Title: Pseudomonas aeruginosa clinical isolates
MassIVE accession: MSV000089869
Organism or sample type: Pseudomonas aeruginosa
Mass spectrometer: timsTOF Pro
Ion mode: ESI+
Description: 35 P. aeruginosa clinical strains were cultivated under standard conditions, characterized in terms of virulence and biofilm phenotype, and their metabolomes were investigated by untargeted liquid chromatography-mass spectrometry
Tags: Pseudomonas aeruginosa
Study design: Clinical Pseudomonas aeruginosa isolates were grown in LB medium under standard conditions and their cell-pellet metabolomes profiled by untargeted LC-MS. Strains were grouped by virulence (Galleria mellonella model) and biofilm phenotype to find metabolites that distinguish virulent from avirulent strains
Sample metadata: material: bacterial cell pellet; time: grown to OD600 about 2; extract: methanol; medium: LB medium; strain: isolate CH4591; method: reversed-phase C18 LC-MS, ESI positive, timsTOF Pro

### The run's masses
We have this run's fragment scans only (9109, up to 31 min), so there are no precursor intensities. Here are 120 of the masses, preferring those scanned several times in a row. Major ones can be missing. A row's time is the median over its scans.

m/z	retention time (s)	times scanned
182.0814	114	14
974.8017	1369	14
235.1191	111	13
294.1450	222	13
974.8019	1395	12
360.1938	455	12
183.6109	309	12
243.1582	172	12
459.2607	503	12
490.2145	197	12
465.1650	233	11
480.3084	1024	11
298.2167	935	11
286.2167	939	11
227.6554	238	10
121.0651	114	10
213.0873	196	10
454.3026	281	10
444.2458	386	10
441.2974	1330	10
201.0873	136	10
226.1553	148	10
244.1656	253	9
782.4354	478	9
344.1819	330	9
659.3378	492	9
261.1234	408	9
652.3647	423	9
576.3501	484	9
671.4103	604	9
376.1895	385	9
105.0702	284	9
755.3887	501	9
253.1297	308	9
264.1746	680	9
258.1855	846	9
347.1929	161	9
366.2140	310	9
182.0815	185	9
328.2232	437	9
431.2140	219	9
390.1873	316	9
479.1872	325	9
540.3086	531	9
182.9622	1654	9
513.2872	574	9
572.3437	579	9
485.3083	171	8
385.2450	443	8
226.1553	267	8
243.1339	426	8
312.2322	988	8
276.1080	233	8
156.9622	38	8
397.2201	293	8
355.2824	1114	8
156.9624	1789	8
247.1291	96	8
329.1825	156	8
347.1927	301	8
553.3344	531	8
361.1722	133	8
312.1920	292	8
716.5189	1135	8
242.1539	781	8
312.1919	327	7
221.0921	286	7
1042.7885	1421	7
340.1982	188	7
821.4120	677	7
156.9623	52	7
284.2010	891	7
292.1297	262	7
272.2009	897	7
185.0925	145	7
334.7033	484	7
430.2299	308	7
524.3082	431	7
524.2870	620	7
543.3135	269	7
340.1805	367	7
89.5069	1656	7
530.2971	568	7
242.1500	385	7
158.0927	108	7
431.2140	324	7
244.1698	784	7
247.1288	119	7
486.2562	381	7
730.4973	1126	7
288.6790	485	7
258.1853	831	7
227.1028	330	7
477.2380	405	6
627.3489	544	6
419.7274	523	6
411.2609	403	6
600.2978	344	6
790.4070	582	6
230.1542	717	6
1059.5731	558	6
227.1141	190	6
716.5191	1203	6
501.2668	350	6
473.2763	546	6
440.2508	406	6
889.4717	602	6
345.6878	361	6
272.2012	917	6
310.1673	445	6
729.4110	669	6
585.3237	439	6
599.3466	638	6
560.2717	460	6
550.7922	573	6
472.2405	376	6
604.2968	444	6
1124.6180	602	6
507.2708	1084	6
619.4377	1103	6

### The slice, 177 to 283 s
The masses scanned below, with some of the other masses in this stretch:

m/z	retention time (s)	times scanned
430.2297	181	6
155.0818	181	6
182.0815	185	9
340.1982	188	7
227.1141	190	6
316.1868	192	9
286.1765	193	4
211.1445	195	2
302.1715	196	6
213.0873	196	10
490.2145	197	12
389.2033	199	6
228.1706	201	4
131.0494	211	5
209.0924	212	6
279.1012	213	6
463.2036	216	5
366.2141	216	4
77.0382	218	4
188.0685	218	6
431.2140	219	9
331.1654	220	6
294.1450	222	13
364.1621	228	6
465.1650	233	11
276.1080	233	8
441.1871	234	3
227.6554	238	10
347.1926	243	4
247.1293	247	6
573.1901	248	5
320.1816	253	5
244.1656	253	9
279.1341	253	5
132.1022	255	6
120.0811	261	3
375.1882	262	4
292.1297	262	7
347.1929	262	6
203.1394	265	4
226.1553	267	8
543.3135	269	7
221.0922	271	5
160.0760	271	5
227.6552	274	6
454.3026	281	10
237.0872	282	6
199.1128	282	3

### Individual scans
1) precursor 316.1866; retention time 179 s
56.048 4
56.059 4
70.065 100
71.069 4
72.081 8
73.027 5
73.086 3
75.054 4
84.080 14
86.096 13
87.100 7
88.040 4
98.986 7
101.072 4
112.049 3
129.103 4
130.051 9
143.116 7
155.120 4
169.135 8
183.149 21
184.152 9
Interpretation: C14H26N3O5+; most likely C14H25N3O5 as [M+H]+. No structure assigned. Estimated probability 0.88. Class: Carboxylic acids and derivatives.
Structure candidates for C14H25N3O5 [M+H]+, most likely first:
31% Pro-Ile-Ser, CCC(C)C(NC(=O)C1CCCN1)C(=O)NC(CO)C(=O)O
10% Pro-Ser-Ile, CCC(C)C(NC(=O)C(CO)NC(=O)C1CCCN1)C(=O)O
7% Pro-Val-Thr, CC(C)C(NC(=O)C1CCCN1)C(=O)NC(C(=O)O)C(C)O
52% none of these

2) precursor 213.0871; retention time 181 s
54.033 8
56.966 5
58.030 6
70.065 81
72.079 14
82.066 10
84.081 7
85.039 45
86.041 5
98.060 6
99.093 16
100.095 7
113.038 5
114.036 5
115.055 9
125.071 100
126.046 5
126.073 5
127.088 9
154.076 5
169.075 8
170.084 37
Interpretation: C9H13N2O4+; most likely C9H12N2O4 as [M+H]+. No structure assigned. Estimated probability 0.72.

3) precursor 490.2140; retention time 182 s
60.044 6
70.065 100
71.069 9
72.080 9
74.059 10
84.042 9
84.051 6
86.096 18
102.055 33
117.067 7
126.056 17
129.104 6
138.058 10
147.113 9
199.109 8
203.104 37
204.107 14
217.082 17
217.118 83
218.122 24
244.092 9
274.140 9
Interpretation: C19H32N5O10+; most likely C19H31N5O10 as [M+H]+. No structure assigned. Estimated probability 0.90. Class: Polypeptides. This scan alone may not settle the call.

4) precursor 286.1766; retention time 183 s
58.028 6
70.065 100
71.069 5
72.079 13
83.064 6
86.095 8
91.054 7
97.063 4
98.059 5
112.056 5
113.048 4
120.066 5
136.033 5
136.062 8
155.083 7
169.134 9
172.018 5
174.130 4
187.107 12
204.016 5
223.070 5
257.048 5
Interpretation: C13H24N3O4+; most likely C13H23N3O4 as [M+H]+. No structure assigned. Estimated probability 0.84. Class: Carboxylic acids and derivatives.
Structure candidates for C13H23N3O4 [M+H]+, most likely first:
14% Pro-Val-Ala, CC(NC(=O)C(NC(=O)C1CCCN1)C(C)C)C(=O)O
11% Pro-Gly-Ile, CCC(C)C(NC(=O)CNC(=O)C1CCCN1)C(=O)O
3% CCCC(NC(=O)C1CCCN1)C(=O)NC(C)C(=O)O (in silico)
72% none of these

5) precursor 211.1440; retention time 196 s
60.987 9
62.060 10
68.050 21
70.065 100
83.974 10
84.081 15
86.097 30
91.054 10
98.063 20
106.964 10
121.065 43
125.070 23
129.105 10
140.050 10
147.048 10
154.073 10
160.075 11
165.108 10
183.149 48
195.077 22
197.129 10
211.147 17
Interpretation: Composition C11H19N2O2+; not identified further. Estimated probability 0.99. Class: Carboxylic acids and derivatives.

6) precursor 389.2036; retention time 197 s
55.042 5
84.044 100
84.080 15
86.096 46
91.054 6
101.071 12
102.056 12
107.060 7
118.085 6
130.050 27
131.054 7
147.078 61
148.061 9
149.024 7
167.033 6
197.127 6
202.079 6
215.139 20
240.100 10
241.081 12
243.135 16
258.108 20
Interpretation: C16H29N4O7+; most likely C16H28N4O7 as [M+H]+. No structure assigned. Estimated probability 0.95.
Structure candidates for C16H28N4O7 [M+H]+, most likely first:
8% Leu-Glu-Gln, CC(C)CC(N)C(=O)NC(CCC(=O)O)C(=O)NC(CCC(N)=O)C(=O)O
6% Ile-Glu-Gln, CCC(C)C(N)C(=O)NC(CCC(=O)O)C(=O)NC(CCC(N)=O)C(=O)O
86% none of these

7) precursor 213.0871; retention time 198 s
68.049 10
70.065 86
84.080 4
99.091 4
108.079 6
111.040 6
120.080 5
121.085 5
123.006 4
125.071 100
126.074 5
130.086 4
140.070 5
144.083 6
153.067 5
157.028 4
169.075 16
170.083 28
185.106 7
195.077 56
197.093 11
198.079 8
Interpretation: C9H13N2O4+; most likely C9H12N2O4 as [M+H]+. No structure assigned. Estimated probability 0.95. Class: Carboxylic acids and derivatives.

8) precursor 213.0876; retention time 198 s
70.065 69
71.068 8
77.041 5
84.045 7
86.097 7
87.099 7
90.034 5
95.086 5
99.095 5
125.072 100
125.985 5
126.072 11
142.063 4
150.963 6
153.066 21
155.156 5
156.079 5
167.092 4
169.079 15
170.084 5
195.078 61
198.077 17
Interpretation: C9H13N2O4+; most likely C9H12N2O4 as [M+H]+. No structure assigned. Estimated probability 0.95. Class: Carboxylic acids and derivatives.

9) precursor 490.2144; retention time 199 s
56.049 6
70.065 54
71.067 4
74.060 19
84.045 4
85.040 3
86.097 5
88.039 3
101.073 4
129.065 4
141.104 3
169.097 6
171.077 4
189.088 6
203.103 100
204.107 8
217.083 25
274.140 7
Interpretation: C19H32N5O10+; most likely C19H31N5O10 as [M+H]+. No structure assigned. Estimated probability 0.97. Class: Polypeptides.

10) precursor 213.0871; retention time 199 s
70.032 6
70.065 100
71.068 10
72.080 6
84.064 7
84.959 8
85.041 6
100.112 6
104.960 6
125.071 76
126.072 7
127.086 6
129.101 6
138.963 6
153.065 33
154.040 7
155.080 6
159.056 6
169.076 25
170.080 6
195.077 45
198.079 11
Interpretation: C9H13N2O4+; most likely C9H12N2O4 as [M+H]+. No structure assigned. Estimated probability 0.94. Class: Carboxylic acids and derivatives.

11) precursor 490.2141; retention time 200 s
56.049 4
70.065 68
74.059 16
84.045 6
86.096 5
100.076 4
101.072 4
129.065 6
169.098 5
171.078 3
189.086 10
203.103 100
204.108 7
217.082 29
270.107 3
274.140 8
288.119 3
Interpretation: C19H32N5O10+; most likely C19H31N5O10 as [M+H]+. No structure assigned. Estimated probability 0.97. Class: Polypeptides.

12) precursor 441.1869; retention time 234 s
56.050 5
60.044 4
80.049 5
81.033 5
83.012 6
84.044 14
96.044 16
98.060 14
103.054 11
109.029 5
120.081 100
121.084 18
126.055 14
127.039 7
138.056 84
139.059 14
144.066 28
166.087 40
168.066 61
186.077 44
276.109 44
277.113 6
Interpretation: C20H29N2O9+; most likely C20H28N2O9 as [M+H]+. No structure assigned. Estimated probability 0.97.

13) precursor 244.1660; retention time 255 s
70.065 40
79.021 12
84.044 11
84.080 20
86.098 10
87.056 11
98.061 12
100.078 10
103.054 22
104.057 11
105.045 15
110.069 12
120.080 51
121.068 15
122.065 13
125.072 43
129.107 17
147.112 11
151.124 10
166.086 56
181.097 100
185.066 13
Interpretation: Composition C11H22N3O3+; not identified further. This ion alone may not settle the call. Estimated probability 0.91.

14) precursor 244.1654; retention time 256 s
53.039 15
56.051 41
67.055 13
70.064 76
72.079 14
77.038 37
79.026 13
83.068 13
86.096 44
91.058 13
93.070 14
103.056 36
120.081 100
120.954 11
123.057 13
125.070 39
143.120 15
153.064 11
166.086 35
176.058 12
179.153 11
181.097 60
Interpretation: Composition C11H22N3O3+; not identified further. This ion alone may not settle the call. Estimated probability 0.91.

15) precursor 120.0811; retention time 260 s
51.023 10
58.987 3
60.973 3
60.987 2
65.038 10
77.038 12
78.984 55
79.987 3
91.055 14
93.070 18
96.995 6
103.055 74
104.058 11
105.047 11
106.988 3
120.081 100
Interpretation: Composition C8H10N+; not identified further. May be an in-source fragment. Estimated probability 1.00.

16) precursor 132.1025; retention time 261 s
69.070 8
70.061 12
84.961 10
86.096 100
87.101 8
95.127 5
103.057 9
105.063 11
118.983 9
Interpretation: C6H14NO2+; most likely C6H13NO2 as [M+H]+. No structure assigned. Estimated probability 0.95. Class: Carboxylic acids and derivatives.
Structure candidates for C6H13NO2 [M+H]+, most likely first:
39% Leucine, CC(C)CC(N)C(=O)O
6% Isoleucine, CCC(C)C(N)C(=O)O
55% none of these

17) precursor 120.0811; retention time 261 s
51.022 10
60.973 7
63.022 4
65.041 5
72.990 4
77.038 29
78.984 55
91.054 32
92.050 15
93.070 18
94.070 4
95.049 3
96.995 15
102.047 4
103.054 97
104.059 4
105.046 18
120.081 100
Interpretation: Composition C8H10N+; not identified further. May be an in-source fragment. Estimated probability 1.00.

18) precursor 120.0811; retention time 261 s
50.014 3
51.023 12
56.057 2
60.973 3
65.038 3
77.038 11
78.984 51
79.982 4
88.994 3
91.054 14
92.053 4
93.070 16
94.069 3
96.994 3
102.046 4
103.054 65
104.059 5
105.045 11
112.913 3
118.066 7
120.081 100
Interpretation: Composition C8H10N+; not identified further. May be an in-source fragment. Estimated probability 1.00.

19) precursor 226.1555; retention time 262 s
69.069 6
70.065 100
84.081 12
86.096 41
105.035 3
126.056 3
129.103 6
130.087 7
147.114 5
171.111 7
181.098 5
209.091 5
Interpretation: Composition C11H20N3O2+; not identified further. Estimated probability 0.98. Class: Carboxylic acids and derivatives.

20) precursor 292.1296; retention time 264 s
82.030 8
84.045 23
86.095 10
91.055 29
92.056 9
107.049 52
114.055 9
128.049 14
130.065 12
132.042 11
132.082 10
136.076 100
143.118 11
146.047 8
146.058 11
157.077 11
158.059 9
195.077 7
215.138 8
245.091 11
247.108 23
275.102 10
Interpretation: C14H18N3O4+; most likely C14H17N3O4 as [M+H]+. No structure assigned. Estimated probability 0.79. Class: Carboxylic acids and derivatives.

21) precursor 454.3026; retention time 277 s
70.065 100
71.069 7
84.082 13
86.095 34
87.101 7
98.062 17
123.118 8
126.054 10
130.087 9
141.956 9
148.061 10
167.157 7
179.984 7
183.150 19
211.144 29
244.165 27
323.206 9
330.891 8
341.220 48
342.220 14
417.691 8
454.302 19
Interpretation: C22H40N5O5+; most likely C22H39N5O5 as [M+H]+. No structure assigned. Estimated probability 0.93. Class: Polypeptides.
Structure candidates for C22H39N5O5 [M+H]+, most likely first:
20% CCC(C)C(N)C(=O)N1CCCC1C(=O)N1CCCC1C(=O)NC(CCCCN)C(=O)O (in silico)
80% none of these

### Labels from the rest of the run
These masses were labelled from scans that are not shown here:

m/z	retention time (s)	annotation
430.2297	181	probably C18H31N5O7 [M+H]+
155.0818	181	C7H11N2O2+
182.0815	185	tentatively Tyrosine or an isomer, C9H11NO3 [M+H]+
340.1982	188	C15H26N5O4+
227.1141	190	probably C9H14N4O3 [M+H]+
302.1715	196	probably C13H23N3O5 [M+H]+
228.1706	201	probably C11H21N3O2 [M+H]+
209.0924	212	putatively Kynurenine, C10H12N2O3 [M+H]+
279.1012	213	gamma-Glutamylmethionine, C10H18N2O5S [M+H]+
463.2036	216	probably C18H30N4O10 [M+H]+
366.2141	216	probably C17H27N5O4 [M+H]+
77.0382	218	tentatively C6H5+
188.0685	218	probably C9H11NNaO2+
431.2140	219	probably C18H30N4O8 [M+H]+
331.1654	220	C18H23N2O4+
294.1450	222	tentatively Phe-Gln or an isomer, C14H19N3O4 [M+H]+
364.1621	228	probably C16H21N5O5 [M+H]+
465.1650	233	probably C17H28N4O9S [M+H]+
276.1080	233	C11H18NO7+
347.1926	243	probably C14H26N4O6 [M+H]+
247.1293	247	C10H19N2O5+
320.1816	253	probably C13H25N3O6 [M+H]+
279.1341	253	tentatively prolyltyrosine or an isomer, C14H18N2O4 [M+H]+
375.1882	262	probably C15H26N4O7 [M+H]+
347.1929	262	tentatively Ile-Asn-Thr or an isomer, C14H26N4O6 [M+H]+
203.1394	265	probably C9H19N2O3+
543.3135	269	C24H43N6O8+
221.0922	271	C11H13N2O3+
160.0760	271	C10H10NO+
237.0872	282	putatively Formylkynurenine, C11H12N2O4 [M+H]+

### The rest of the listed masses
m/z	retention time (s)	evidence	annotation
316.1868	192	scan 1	probably C14H25N3O5 [M+H]+
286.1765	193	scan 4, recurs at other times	probably C13H23N3O4 [M+H]+ (perhaps background, or a peak's tail)
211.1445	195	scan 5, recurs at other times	C11H19N2O2+ (perhaps background, or a peak's tail)
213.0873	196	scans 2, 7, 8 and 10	probably C9H12N2O4 [M+H]+
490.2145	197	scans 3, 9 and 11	probably C19H31N5O10 [M+H]+
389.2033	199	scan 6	probably C16H28N4O7 [M+H]+
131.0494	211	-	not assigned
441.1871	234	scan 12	probably C20H28N2O9 [M+H]+
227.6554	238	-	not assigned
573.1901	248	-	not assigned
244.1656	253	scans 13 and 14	probably C11H22N3O3+
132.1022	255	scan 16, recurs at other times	probably C6H13NO2 [M+H]+ (perhaps background, or a peak's tail)
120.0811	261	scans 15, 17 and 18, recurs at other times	C8H10N+ (perhaps background, or a peak's tail)
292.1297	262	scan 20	probably C14H17N3O4 [M+H]+
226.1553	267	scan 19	C11H20N3O2+
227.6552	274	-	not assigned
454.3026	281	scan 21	probably C22H39N5O5 [M+H]+
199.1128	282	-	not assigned